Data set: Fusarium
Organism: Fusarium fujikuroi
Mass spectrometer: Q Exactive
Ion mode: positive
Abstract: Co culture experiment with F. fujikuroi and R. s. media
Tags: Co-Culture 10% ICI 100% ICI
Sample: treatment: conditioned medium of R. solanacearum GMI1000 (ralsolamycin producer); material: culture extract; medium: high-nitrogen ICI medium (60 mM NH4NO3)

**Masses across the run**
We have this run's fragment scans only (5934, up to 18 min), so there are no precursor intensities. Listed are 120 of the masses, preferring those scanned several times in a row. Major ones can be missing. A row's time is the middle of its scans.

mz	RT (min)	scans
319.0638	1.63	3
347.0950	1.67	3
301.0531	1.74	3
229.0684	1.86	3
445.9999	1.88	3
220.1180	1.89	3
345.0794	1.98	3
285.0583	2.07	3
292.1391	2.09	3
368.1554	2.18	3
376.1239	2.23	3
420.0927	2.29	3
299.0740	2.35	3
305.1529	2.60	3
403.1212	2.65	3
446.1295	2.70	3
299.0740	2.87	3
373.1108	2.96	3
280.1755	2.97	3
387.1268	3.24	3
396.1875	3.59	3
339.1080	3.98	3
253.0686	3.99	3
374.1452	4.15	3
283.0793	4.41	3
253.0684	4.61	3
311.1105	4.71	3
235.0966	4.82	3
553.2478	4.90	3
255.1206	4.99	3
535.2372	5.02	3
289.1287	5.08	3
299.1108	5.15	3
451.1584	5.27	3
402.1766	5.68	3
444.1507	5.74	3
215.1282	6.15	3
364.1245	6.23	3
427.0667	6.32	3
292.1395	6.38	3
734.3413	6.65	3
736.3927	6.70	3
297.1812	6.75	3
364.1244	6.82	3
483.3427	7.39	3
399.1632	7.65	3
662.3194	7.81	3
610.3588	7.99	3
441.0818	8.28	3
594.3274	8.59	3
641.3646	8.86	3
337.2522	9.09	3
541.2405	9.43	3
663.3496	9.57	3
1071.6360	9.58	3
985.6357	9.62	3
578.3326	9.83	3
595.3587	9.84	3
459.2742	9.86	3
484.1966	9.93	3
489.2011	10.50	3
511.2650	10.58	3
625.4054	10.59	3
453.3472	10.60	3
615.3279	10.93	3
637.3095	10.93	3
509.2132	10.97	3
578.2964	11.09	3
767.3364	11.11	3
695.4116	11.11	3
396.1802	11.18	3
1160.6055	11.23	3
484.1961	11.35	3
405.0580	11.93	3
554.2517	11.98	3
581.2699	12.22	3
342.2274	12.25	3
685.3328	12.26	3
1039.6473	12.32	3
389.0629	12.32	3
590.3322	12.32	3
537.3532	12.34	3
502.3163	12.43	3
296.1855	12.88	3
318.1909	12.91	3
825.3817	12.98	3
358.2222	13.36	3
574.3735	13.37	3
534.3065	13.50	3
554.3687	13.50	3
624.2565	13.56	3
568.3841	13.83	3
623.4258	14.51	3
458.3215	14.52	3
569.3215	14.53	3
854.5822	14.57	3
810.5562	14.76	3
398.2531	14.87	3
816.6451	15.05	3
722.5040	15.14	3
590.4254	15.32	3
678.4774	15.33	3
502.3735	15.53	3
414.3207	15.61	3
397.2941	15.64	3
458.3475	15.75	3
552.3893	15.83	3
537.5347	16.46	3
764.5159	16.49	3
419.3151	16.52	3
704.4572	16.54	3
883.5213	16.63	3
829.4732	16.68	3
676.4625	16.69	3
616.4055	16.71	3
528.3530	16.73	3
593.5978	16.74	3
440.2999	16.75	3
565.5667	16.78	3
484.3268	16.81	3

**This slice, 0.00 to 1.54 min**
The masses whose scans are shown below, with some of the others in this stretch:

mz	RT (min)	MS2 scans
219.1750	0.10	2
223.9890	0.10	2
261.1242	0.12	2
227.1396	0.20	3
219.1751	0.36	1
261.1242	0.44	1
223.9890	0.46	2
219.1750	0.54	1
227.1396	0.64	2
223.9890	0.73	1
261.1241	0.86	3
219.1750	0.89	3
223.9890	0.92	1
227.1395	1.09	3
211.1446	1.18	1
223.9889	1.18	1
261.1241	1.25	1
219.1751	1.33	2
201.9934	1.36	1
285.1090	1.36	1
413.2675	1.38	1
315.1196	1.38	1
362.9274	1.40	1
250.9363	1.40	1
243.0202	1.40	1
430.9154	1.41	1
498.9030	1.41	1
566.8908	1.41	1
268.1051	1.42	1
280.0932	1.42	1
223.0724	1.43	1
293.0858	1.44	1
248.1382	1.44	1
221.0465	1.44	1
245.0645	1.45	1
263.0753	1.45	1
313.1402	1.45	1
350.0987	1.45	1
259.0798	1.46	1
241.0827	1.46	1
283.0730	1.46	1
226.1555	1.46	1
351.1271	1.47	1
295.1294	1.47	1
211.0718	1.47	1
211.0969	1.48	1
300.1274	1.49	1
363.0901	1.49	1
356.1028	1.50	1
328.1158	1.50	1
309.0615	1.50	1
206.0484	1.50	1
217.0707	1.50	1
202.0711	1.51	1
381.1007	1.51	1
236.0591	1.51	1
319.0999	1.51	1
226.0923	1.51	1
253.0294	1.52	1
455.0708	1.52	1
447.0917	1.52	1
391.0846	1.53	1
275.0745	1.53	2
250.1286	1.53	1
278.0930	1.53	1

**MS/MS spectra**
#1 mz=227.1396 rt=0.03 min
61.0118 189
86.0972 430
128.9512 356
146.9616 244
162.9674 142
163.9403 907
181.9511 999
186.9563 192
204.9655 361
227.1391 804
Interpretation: Fragments with one fitting formula: 86.0972 C5H12N+. Commonly read as 86.0972 (leucine or isoleucine immonium), though other structures fit.

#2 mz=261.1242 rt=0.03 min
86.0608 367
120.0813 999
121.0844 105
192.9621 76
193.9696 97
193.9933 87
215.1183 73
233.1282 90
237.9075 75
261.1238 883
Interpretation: Assigned ions: 233.1282 C13H17N2O2+, 215.1183 C13H15N2O+, 120.0813 C8H10N+, 86.0608 C4H8NO+. [M+H]+ of C14H16N2O3; a weak lead is cyclo(Phe-4-Hyp), O=C1C(Cc2ccccc2)N=C(O)C2CC(O)CN12 or something close to it. Estimated probability 0.55. Likely class: Carboxylic acids and derivatives.
Chance of each structure for C14H16N2O3 [M+H]+:
- cyclo(Phe-4-Hyp), O=C1C(Cc2ccccc2)N=C(O)C2CC(O)CN12: 0.17
- cyclo(-L-Phe-D-6-Hyp), O=C1C(Cc2ccccc2)N=C(O)C2(O)CCCN12: 0.07
- not listed: 0.76

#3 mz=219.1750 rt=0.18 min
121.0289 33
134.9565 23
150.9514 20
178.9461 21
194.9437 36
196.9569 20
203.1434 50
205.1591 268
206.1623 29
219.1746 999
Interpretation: Assigned product ions: 205.1591 C14H21O+, 203.1434 C14H19O+. Ion formula probably C15H23O+. Estimated probability 0.83.

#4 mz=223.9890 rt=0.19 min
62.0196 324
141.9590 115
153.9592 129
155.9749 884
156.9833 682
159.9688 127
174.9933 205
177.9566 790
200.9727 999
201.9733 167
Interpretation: Likely inorganic or metal-containing ion. Estimated probability 0.80.

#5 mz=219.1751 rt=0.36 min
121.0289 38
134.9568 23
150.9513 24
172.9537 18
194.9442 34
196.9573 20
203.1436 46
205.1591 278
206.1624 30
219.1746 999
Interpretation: Assigned ions: 205.1591 C14H21O+, 203.1436 C14H19O+. Ion formula probably C15H23O+. Estimated probability 0.83.

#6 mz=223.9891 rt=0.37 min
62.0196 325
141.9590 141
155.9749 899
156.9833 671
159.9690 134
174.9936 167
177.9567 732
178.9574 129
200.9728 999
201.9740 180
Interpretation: Likely inorganic or metal-containing ion. Estimated probability 0.80.

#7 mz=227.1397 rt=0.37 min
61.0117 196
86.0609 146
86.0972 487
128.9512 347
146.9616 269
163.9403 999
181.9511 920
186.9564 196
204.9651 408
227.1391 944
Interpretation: Fragments with one fitting formula: 86.0972 C5H12N+, 86.0609 C4H8NO+. Commonly read as 86.0972 (leucine or isoleucine immonium), though other structures fit.

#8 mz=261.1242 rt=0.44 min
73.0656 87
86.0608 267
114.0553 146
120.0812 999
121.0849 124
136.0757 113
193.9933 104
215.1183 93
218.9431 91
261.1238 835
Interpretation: Assigned product ions: 120.0812 C8H10N+, 86.0608 C4H8NO+. [M+H]+ of C14H16N2O3; a weak lead is cyclo(Phe-4-Hyp), O=C1C(Cc2ccccc2)N=C(O)C2CC(O)CN12 or something close to it. Estimated probability 0.56.
Chance of each structure for C14H16N2O3 [M+H]+:
- cyclo(Phe-4-Hyp), O=C1C(Cc2ccccc2)N=C(O)C2CC(O)CN12: 0.17
- cyclo(-L-Phe-D-6-Hyp), O=C1C(Cc2ccccc2)N=C(O)C2(O)CCCN12: 0.07
- not listed: 0.76

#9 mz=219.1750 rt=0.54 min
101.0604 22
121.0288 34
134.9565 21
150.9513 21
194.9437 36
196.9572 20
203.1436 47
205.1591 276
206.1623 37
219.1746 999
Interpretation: Fragment formulas: 205.1591 C14H21O+, 203.1436 C14H19O+. Ion formula probably C15H23O+. Estimated probability 0.83.

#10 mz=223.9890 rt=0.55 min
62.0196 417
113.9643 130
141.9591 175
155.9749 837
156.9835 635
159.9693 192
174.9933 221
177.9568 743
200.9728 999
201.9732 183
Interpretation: Likely inorganic or metal-containing ion. Estimated probability 0.80.

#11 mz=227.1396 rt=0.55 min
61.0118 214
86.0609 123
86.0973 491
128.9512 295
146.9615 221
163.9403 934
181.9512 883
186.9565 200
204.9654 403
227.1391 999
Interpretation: Fragments with one fitting formula: 86.0973 C5H12N+, 86.0609 C4H8NO+. Commonly read as 86.0973 (leucine or isoleucine immonium), though other structures fit.

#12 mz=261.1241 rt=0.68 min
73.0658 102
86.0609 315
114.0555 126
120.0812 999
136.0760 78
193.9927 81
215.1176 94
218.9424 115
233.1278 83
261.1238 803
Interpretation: Fragments: 120.0812 C8H10N+, 114.0555 C5H8NO2+, 86.0609 C4H8NO+, 73.0658 C4H9O+. [M+H]+ of C14H16N2O3; a weak lead is cyclo(Phe-4-Hyp), O=C1C(Cc2ccccc2)N=C(O)C2CC(O)CN12 or something close to it. Estimated probability 0.56.
Chance of each structure for C14H16N2O3 [M+H]+:
- cyclo(Phe-4-Hyp), O=C1C(Cc2ccccc2)N=C(O)C2CC(O)CN12: 0.18
- cyclo(-L-Phe-D-6-Hyp), O=C1C(Cc2ccccc2)N=C(O)C2(O)CCCN12: 0.07
- not listed: 0.75

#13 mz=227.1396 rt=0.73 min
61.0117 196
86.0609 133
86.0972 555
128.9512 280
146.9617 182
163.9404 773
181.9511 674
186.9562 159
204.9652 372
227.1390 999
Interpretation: Fragments with one fitting formula: 86.0972 C5H12N+, 86.0609 C4H8NO+. Commonly read as 86.0972 (leucine or isoleucine immonium), though other structures fit.

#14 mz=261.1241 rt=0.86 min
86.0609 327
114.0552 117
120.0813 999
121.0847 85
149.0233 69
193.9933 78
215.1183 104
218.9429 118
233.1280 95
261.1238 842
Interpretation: Fragments: 120.0813 C8H10N+, 86.0609 C4H8NO+. [M+H]+ of C14H16N2O3; a weak lead is cyclo(Phe-4-Hyp), O=C1C(Cc2ccccc2)N=C(O)C2CC(O)CN12 or something close to it. Estimated probability 0.56.
Chance of each structure for C14H16N2O3 [M+H]+:
- cyclo(Phe-4-Hyp), O=C1C(Cc2ccccc2)N=C(O)C2CC(O)CN12: 0.17
- cyclo(-L-Phe-D-6-Hyp), O=C1C(Cc2ccccc2)N=C(O)C2(O)CCCN12: 0.07
- not listed: 0.76

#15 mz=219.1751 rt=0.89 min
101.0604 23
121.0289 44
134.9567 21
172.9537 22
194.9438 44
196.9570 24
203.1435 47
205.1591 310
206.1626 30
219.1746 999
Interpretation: Assigned product ions: 205.1591 C14H21O+, 203.1435 C14H19O+. Ion formula probably C15H23O+. Estimated probability 0.83.

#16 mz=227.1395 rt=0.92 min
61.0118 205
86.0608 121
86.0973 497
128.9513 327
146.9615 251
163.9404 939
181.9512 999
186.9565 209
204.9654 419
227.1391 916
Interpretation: Fragments with one fitting formula: 86.0973 C5H12N+, 86.0608 C4H8NO+. Commonly read as 86.0973 (leucine or isoleucine immonium), though other structures fit.

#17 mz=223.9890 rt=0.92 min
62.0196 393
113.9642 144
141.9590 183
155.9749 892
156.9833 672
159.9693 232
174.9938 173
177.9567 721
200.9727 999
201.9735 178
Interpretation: Likely inorganic or metal-containing ion. Estimated probability 0.80.

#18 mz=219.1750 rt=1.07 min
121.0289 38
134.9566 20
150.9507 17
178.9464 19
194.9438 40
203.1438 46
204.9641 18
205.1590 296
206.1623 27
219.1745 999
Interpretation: Fragments: 205.1590 C14H21O+, 203.1438 C14H19O+. Ion formula probably C15H23O+. Estimated probability 0.83.

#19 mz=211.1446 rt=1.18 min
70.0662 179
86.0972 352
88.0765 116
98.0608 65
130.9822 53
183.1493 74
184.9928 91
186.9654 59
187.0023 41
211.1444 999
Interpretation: Peaks explained: 86.0972 C5H12N+, 70.0662 C4H8N+. Ion C11H19N2O2+, likely [M+H]+ of C11H18N2O2; structure open. Estimated probability 0.97. Likely class: Carboxylic acids and derivatives.
Chance of each structure for C11H18N2O2 [M+H]+:
- Cyclo(proline-leucine), CC(C)CC1NC(=O)C2CCCN2C1=O: 0.15
- not listed: 0.85

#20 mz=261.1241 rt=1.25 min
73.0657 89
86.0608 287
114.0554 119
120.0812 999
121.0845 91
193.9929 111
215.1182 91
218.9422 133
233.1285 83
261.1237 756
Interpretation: Assigned ions: 233.1285 C13H17N2O2+, 215.1182 C13H15N2O+, 120.0812 C8H10N+, 114.0554 C5H8NO2+, 86.0608 C4H8NO+, 73.0657 C4H9O+. [M+H]+ of C14H16N2O3; a weak lead is cyclo(Phe-4-Hyp), O=C1C(Cc2ccccc2)N=C(O)C2CC(O)CN12 or something close to it. Estimated probability 0.55.
Chance of each structure for C14H16N2O3 [M+H]+:
- cyclo(Phe-4-Hyp), O=C1C(Cc2ccccc2)N=C(O)C2CC(O)CN12: 0.17
- cyclo(-L-Phe-D-6-Hyp), O=C1C(Cc2ccccc2)N=C(O)C2(O)CCCN12: 0.07
- not listed: 0.76

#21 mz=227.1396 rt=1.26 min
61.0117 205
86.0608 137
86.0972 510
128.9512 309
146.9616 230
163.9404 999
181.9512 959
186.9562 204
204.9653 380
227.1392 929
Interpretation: Fragments with one fitting formula: 86.0972 C5H12N+, 86.0608 C4H8NO+. Commonly read as 86.0972 (leucine or isoleucine immonium), though other structures fit.

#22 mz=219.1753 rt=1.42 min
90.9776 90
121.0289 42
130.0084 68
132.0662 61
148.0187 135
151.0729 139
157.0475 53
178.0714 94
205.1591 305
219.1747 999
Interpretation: Ion formula probably C15H23O+.

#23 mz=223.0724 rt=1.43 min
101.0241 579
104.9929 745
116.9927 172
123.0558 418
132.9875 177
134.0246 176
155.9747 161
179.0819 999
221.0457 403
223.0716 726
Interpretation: Peaks explained: 179.0819 C9H11N2O2+, 101.0241 C4H5O3+. Ion formula probably C10H11N2O4+. Estimated probability 0.69.

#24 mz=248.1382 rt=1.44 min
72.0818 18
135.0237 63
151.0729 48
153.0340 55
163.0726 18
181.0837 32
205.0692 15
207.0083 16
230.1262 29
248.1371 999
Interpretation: Unknown.

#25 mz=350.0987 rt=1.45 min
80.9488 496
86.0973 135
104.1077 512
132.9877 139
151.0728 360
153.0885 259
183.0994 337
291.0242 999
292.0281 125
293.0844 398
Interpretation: Fragments with one fitting formula: 104.1077 C5H14NO+, 86.0973 C5H12N+. Commonly read as 104.1077 (choline), though other structures fit.

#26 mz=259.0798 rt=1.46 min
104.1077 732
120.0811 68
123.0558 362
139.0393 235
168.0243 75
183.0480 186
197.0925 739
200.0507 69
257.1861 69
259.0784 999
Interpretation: Fragments with one fitting formula: 139.0393 C7H7O3+, 123.0558 C6H7N2O+.

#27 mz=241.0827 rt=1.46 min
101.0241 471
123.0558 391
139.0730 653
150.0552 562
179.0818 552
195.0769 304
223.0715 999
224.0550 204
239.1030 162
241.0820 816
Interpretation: Probably not a sample metabolite as such: calcium adduct ion, CaC7H18N2O3Na+. Estimated probability 0.53.

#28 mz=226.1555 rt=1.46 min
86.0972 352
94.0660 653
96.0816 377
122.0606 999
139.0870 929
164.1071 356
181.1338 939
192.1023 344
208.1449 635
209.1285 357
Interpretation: Precursor loses H2O to 208.1449, CH3NO to 181.1338. Tentative formulas, best first: C11H20N3O2+ 0.84. If right, neutral C11H19N3O2, [M+H]+. Under C11H20N3O2+: fragment formulas: 181.1338 C10H17N2O+, 122.0606 C7H8NO+.

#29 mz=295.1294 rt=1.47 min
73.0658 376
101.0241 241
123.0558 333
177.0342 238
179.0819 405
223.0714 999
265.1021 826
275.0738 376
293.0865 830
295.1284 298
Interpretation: Fragments with one fitting formula: 123.0558 C6H7N2O+, 101.0241 C4H5O3+.

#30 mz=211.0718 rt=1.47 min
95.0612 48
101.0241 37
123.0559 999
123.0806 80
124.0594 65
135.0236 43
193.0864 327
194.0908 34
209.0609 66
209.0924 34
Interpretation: Fragments with one fitting formula: 123.0806 C8H11O+, 123.0559 C6H7N2O+.

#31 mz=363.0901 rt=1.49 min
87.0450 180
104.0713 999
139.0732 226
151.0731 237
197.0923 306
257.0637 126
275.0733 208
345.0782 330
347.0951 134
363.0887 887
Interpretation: Fragments with one fitting formula: 104.0713 C4H10NO2+, 87.0450 C4H7O2+.

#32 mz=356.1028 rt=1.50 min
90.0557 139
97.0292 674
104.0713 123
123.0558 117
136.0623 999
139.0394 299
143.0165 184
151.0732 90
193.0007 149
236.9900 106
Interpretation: Fragments with one fitting formula: 139.0394 C7H7O3+, 136.0623 C5H6N5+, 104.0713 C4H10NO2+, 97.0292 C5H5O2+, 90.0557 C3H8NO2+. Commonly read as 136.0623 (protonated adenine), though other structures fit. Tentative formulas, best first: C13H18N5O5S+ 0.21.

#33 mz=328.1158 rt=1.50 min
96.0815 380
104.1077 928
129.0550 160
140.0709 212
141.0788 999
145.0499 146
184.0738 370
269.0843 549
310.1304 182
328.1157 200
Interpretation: Fragments with one fitting formula: 140.0709 C7H10NO2+, 129.0550 C6H9O3+, 104.1077 C5H14NO+, 96.0815 C6H10N+. Commonly read as 104.1077 (choline), though other structures fit.

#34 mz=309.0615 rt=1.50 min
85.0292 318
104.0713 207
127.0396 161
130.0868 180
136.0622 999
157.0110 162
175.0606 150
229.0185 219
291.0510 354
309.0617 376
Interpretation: Precursor loses H2O to 291.0510. Fragments with one fitting formula: 136.0622 C5H6N5+, 130.0868 C6H12NO2+, 127.0396 C6H7O3+, 104.0713 C4H10NO2+, 85.0292 C4H5O2+. Commonly read as 136.0622 (protonated adenine), though other structures fit.

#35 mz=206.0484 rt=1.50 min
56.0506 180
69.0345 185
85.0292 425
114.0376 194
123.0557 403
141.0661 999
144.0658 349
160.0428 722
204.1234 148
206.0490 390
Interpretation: Precursor loses CH2O2 to 160.0428. Ion formula probably C7H12NO4S+. This spectrum alone may not be enough to confirm it. Estimated probability 0.81.
Chance of each structure for C7H11NO4S [M+H]+:
- CC1(C(=O)O)NC(C(=O)O)CCS1 (in silico): 0.12
- 1,4-thiazepane-3,5-dicarboxylic acid, O=C(O)C1CCSCC(C(=O)O)N1: 0.11
- 2-ethyl-1,3-thiazolidine-2,4-dicarboxylic acid, CCC1(C(=O)O)NC(C(=O)O)CS1: 0.03
- not listed: 0.74

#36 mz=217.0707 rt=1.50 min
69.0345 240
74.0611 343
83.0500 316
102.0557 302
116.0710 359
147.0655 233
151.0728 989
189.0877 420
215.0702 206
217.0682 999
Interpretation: Fragments with one fitting formula: 83.0500 C5H7O+.

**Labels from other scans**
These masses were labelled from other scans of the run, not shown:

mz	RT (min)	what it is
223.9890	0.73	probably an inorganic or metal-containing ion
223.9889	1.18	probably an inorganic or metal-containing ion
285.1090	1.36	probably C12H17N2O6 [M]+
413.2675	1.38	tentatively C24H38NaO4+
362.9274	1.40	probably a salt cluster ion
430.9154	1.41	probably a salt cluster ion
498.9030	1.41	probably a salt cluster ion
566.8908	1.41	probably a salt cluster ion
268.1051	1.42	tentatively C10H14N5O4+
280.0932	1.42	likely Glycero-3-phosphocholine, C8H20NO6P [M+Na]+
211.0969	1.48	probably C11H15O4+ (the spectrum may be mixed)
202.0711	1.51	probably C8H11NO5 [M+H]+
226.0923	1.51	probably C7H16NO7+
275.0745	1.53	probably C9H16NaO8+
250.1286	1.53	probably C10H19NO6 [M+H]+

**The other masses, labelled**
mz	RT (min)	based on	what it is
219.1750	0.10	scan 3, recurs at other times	tentatively C15H23O+ (perhaps background, or a peak's tail)
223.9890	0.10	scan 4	probably an inorganic or metal-containing ion
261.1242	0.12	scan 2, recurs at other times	tentatively cyclo(Phe-4-Hyp) or an isomer, C14H16N2O3 [M+H]+ (perhaps background, or a peak's tail)
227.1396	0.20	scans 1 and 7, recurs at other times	unknown (perhaps background, or a peak's tail)
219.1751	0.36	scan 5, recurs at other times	tentatively C15H23O+ (perhaps background, or a peak's tail)
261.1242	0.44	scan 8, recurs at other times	tentatively cyclo(Phe-4-Hyp) or an isomer, C14H16N2O3 [M+H]+ (perhaps background, or a peak's tail)
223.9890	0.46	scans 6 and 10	probably an inorganic or metal-containing ion
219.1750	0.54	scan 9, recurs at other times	tentatively C15H23O+ (perhaps background, or a peak's tail)
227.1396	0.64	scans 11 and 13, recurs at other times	unknown (perhaps background, or a peak's tail)
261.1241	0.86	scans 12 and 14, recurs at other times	tentatively cyclo(Phe-4-Hyp) or an isomer, C14H16N2O3 [M+H]+ (perhaps background, or a peak's tail)
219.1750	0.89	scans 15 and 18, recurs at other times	tentatively C15H23O+ (perhaps background, or a peak's tail)
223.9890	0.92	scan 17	probably an inorganic or metal-containing ion
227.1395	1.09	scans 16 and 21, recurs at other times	unknown (perhaps background, or a peak's tail)
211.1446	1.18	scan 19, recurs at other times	probably C11H18N2O2 [M+H]+ (perhaps background, or a peak's tail)
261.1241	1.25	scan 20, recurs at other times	tentatively cyclo(Phe-4-Hyp) or an isomer, C14H16N2O3 [M+H]+ (perhaps background, or a peak's tail)
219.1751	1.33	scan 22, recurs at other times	tentatively C15H23O+ (perhaps background, or a peak's tail)
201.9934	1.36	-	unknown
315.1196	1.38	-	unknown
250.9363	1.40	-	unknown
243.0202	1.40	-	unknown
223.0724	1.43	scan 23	tentatively C10H11N2O4+
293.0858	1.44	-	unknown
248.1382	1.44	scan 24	unknown
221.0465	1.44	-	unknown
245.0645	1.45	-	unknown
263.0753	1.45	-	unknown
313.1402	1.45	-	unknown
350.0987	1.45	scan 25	unknown
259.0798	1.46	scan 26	unknown
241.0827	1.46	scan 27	probably a calcium adduct ion
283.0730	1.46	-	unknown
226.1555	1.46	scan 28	unknown
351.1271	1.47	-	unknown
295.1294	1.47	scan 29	unknown
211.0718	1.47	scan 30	unknown
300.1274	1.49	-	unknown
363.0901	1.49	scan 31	unknown
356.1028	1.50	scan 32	unknown
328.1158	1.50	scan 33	unknown
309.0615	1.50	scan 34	unknown
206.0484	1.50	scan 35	tentatively C7H12NO4S+
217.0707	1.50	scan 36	unknown
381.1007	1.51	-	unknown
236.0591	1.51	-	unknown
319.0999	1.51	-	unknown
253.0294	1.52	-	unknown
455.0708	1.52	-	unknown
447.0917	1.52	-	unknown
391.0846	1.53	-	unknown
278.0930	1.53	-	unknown